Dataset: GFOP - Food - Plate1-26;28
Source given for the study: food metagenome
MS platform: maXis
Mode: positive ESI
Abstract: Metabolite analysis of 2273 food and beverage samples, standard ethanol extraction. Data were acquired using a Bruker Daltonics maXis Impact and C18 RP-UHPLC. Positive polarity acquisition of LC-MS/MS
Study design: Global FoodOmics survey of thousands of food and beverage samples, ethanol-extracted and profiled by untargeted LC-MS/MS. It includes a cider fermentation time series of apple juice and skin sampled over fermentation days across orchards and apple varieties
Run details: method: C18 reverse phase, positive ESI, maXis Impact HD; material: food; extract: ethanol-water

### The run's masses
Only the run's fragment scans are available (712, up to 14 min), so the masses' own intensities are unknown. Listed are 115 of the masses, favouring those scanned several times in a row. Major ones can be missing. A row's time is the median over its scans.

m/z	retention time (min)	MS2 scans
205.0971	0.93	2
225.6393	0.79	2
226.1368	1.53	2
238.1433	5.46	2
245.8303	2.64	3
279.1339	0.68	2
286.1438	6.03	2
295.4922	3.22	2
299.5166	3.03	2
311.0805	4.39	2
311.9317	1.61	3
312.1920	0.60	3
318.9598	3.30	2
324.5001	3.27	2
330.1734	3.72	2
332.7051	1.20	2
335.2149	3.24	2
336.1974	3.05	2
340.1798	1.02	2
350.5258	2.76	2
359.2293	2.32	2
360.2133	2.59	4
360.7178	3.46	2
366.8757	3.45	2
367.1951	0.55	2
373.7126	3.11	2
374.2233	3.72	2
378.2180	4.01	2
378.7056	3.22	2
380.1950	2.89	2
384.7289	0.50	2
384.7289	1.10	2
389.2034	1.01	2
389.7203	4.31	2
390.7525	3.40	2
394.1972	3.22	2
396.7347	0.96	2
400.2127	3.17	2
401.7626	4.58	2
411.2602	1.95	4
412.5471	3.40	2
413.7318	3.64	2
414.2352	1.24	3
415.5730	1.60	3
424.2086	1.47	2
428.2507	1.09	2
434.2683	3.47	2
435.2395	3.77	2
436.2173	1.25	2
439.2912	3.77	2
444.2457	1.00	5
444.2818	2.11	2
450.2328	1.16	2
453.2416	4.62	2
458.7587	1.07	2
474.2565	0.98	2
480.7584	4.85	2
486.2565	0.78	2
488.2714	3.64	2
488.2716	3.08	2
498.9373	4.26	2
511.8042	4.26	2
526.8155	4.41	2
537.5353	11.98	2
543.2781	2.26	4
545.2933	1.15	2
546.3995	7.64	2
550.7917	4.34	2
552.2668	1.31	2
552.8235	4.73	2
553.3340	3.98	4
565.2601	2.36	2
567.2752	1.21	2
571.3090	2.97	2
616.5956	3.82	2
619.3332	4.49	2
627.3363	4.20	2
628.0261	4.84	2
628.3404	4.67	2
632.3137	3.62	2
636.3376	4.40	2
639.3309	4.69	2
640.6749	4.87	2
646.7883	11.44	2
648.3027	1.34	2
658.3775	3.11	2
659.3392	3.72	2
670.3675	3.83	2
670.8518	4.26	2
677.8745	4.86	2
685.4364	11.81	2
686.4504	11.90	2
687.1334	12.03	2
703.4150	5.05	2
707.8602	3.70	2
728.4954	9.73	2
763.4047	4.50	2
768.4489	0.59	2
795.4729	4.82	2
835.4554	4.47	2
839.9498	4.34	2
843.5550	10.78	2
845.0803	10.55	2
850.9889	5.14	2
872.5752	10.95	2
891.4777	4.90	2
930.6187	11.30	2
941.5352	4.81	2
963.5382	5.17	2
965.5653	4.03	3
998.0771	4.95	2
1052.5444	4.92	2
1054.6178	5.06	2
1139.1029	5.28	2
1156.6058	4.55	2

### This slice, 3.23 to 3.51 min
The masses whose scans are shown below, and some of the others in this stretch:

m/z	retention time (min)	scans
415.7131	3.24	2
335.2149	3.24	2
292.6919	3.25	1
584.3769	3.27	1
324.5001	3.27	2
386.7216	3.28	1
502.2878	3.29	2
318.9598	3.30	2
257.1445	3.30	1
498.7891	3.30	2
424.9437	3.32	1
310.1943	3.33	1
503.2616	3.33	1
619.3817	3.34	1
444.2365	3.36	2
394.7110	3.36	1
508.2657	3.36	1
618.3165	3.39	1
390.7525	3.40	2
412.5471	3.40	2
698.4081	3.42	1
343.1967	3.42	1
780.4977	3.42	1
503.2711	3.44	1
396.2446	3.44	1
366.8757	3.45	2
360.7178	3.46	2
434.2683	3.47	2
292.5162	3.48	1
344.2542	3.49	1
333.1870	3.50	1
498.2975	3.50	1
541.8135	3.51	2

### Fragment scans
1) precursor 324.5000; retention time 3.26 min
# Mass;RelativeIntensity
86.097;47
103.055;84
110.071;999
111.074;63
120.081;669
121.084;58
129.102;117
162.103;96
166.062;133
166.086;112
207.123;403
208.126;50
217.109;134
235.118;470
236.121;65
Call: Low-mass fragments fit 120.081 C8H10N+, 103.055 C8H7+. Possible markers: 120.081 (phenylalanine immonium).

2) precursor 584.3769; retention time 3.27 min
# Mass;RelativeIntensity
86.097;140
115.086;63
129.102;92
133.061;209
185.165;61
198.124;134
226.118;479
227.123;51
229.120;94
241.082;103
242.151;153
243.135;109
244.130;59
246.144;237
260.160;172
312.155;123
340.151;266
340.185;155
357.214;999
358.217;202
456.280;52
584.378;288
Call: Low-mass fragments fit 115.086 C5H11N2O+, 86.097 C5H12N+.

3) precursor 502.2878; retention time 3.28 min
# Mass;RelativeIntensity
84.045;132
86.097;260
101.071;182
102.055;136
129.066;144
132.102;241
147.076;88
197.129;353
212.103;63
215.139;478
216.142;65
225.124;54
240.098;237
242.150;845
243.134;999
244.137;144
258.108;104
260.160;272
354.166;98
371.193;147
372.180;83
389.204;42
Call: Composition C22H40N5O8+; not identified further. Estimated probability 0.96.

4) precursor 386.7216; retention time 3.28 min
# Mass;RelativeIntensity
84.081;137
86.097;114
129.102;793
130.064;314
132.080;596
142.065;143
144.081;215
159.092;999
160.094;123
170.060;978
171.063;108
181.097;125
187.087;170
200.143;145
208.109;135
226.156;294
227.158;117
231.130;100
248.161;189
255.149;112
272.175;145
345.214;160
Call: Low-mass fragments fit 144.081 C10H10N+, 142.065 C10H8N+, 132.080 C9H10N+, 86.097 C5H12N+, 84.081 C5H10N+.

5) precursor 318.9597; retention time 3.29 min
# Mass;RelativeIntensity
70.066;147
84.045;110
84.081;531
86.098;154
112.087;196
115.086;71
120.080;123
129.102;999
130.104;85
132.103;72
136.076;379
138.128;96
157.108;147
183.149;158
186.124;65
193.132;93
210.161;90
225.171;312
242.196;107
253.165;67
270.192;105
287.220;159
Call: Low-mass fragments fit 115.086 C5H11N2O+, 84.081 C5H10N+, 84.045 C4H6NO+, 70.066 C4H8N+. Possible markers: 84.081 (lysine or pipecolate immonium).

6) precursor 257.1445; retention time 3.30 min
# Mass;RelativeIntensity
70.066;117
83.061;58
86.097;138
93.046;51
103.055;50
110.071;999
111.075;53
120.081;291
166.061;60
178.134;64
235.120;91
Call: Low-mass fragments fit 120.081 C8H10N+, 86.097 C5H12N+, 83.061 C4H7N2+. Possible markers: 120.081 (phenylalanine immonium).

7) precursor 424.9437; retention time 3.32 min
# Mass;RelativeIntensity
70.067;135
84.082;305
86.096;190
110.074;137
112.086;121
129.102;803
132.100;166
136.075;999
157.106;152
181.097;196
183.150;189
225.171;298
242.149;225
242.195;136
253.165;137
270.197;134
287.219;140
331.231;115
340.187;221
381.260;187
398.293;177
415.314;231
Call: Low-mass fragments fit 112.086 C5H10N3+, 86.096 C5H12N+. Possible markers: 86.096 (leucine or isoleucine immonium).

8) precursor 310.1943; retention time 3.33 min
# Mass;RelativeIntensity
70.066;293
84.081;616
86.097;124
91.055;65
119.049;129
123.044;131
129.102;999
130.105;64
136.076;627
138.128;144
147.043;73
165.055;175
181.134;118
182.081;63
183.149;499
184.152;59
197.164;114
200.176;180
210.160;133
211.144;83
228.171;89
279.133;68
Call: Tentative formulas, best first: C16H28N3OS+ 0.16. Low-mass fragments fit 138.128 C9H16N+, 91.055 C7H7+, 86.097 C5H12N+, 84.081 C5H10N+, 70.066 C4H8N+. Possible markers: 84.081 (lysine or pipecolate immonium), 70.066 (proline immonium).

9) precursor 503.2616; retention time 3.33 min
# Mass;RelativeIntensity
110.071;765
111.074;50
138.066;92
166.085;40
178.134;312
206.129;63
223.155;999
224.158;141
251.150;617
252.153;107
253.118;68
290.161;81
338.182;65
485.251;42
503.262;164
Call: C24H35N6O6+; most likely C24H34N6O6 as [M+H]+. No structure assigned. Estimated probability 0.99. Class: Polypeptides.
Structure candidates for C24H34N6O6 [M+H]+, most likely first: CCC(C)C(NC(=O)C(N)Cc1cnc[nH]1)C(=O)NC(CO)C(=O)NC(Cc1ccccc1)C(=O)O (in silico), p=0.12 | CC(C)CC(NC(=O)C(N)Cc1cnc[nH]1)C(=O)NC(CO)C(=O)NC(Cc1ccccc1)C(=O)O (in silico), p=0.03 | not listed, p=0.85

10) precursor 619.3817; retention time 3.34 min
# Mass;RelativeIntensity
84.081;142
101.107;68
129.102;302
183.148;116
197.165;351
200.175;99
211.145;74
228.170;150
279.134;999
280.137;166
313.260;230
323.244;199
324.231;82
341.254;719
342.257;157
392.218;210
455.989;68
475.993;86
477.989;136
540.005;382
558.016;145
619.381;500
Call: C31H51N6O7+; most likely C31H50N6O7 as [M+H]+. No structure assigned. Estimated probability 0.73.
Structure candidates for C31H50N6O7 [M+H]+, most likely first: CCC(C)C(NC(=O)C(NC(=O)C(N)CCCCN)C(C)C)C(=O)N1CCCC1C(=O)NC(Cc1ccc(O)cc1)C(=O)O, p=0.35 | CC(C)CC(NC(=O)C(N)CCCCN)C(=O)NC(C(=O)N1CCCC1C(=O)NC(Cc1ccc(O)cc1)C(=O)O)C(C)C (in silico), p=0.06 | not listed, p=0.59

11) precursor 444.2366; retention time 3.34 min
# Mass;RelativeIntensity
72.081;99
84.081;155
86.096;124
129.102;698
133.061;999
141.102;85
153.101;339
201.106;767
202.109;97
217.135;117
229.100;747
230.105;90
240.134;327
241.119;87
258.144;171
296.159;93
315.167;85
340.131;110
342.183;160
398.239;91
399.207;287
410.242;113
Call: Low-mass fragments fit 86.096 C5H12N+, 84.081 C5H10N+, 72.081 C4H10N+. Possible markers: 84.081 (lysine or pipecolate immonium).

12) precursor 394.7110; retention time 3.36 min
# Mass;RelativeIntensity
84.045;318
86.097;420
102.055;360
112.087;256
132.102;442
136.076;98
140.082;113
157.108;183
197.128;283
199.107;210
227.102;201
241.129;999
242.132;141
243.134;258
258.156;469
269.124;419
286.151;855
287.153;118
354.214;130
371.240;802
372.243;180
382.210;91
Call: Low-mass fragments fit 136.076 C8H10NO+, 102.055 C4H8NO2+, 86.097 C5H12N+, 84.045 C4H6NO+. Possible markers: 86.097 (leucine or isoleucine immonium), 84.045 (glutamate or glutamine fragment).

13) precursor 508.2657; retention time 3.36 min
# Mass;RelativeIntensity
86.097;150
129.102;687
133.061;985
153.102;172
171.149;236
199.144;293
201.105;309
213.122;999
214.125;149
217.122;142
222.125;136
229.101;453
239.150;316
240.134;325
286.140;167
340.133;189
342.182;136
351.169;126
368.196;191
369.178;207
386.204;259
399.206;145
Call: Low-mass fragments fit 86.097 C5H12N+. Possible markers: 86.097 (leucine or isoleucine immonium).

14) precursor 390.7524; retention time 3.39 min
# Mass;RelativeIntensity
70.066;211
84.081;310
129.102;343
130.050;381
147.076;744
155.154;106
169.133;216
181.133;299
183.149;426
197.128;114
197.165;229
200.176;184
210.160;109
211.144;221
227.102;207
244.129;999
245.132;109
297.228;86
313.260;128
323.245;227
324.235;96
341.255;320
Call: Low-mass fragments fit 155.154 C9H19N2+, 147.076 C5H11N2O3+, 130.050 C5H8NO3+, 84.081 C5H10N+. Possible markers: 84.081 (lysine or pipecolate immonium).

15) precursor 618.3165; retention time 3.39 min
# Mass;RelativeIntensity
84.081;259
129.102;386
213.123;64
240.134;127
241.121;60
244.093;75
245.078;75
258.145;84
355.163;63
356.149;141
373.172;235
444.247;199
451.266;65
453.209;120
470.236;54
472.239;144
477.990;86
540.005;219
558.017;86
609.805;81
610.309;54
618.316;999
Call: Low-mass fragments fit 84.081 C5H10N+. Possible markers: 84.081 (lysine or pipecolate immonium).

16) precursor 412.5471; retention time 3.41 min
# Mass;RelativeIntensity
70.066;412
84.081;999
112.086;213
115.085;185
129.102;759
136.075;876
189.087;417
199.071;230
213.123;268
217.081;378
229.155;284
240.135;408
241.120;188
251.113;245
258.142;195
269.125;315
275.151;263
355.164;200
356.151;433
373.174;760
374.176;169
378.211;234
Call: Low-mass fragments fit 84.081 C5H10N+. Possible markers: 84.081 (lysine or pipecolate immonium).

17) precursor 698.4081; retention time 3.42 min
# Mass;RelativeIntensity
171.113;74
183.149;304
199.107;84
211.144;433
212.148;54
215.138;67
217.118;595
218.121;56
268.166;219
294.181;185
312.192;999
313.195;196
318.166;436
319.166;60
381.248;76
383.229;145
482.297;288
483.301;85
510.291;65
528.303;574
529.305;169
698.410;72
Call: C32H56N7O10+; most likely C32H55N7O10 as [M+H]+. No structure assigned. Estimated probability 0.99. Class: Polypeptides.

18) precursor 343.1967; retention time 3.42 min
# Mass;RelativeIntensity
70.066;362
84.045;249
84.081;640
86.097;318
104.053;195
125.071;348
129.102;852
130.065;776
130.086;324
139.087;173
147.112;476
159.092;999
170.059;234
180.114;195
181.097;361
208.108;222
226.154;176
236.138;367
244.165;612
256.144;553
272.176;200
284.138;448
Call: Tentative composition C15H27N4O5+. The call may need more than this one scan. Estimated probability 0.69.
Structure candidates for C15H26N4O5 [M+H]+, most likely first: Leu-Asn-Pro, CC(C)CC(N)C(=O)NC(CC(N)=O)C(=O)N1CCCC1C(=O)O, p=0.12 | not listed, p=0.88

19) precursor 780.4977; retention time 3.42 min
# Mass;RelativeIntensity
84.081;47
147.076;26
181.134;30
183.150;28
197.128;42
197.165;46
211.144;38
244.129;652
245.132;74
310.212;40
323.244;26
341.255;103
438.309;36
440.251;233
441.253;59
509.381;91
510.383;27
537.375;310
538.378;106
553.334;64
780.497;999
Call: C37H66N9O9+; most likely C37H65N9O9 as [M+H]+. No structure assigned. Estimated probability 0.97. Class: Polypeptides.
Structure candidates for C37H65N9O9 [M+H]+, most likely first: CC(C)CC(NC(=O)C(NC(=O)C(N)CCCCN)C(C)C)C(=O)N1CCCC1C(=O)NC(C(=O)N1CCCC1C(=O)NC(CCC(N)=O)C(=O)O)C(C)C, p=0.48 | not listed, p=0.52

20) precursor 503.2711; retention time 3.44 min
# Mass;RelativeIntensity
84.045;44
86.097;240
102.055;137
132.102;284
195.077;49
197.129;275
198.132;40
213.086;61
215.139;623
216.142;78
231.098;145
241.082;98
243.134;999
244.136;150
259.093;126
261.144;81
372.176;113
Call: Tentatively CC(C)CC(N)C(=O)NC(CCC(=O)O)C(=O)NC(CCC(=O)O)C(=O)NC(CC(C)C)C(=O)O or a related isomer (C22H38N4O9, [M+H]+). Estimated probability 0.52. Class: Polypeptides.
Structure candidates for C22H38N4O9 [M+H]+, most likely first: CC(C)CC(N)C(=O)NC(CCC(=O)O)C(=O)NC(CCC(=O)O)C(=O)NC(CC(C)C)C(=O)O, p=0.34 | not listed, p=0.66

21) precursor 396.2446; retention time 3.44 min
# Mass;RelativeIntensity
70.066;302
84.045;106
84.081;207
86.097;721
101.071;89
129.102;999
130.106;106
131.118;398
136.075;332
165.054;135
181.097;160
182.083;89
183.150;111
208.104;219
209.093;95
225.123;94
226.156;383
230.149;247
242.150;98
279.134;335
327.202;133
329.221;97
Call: Low-mass fragments fit 101.071 C4H9N2O+, 86.097 C5H12N+, 84.081 C5H10N+, 84.045 C4H6NO+. Possible markers: 86.097 (leucine or isoleucine immonium), 84.081 (lysine or pipecolate immonium).

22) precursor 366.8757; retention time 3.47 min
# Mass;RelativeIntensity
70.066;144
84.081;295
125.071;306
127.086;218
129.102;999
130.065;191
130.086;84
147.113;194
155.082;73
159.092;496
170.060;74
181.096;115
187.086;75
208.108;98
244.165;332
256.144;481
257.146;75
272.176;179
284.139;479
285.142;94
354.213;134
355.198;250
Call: Low-mass fragments fit 159.092 C10H11N2+, 130.065 C9H8N+, 84.081 C5H10N+, 70.066 C4H8N+. Possible markers: 159.092 (tryptophan immonium), 130.065 (indole methylene), 84.081 (lysine or pipecolate immonium).

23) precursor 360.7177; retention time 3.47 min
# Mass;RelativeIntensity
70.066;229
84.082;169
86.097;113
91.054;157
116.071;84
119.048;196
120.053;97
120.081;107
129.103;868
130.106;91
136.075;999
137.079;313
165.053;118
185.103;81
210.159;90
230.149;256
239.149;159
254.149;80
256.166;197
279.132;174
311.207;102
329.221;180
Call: Low-mass fragments fit 129.103 C6H13N2O+, 120.081 C8H10N+, 91.054 C7H7+, 86.097 C5H12N+, 84.082 C5H10N+. Possible markers: 91.054 (benzyl or tropylium), 84.082 (lysine or pipecolate immonium).

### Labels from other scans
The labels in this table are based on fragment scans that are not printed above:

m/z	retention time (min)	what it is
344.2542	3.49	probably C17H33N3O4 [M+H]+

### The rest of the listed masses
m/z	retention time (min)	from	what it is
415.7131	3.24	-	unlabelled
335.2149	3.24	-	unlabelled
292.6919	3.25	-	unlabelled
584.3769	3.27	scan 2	unlabelled
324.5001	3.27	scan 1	unlabelled
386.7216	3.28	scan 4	unlabelled
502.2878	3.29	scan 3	C22H40N5O8+
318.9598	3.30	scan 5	unlabelled
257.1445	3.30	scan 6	unlabelled
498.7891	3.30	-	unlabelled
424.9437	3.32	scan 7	unlabelled
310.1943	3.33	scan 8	unlabelled
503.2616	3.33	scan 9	probably C24H34N6O6 [M+H]+
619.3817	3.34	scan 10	probably C31H50N6O7 [M+H]+
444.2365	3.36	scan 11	unlabelled
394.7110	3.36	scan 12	unlabelled
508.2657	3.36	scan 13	unlabelled
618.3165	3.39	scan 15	unlabelled
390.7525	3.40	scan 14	unlabelled
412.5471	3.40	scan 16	unlabelled
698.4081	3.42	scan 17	probably C32H55N7O10 [M+H]+
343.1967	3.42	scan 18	tentatively C15H27N4O5+
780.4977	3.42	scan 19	probably C37H65N9O9 [M+H]+
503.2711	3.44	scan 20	tentatively CC(C)CC(N)C(=O)NC(CCC(=O)O)C(=O)NC(CCC(=O)O)C(=O)NC(CC(C)C)C(=O)O or an isomer, C22H38N4O9 [M+H]+
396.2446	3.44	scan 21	unlabelled
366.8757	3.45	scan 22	unlabelled
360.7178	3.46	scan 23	unlabelled
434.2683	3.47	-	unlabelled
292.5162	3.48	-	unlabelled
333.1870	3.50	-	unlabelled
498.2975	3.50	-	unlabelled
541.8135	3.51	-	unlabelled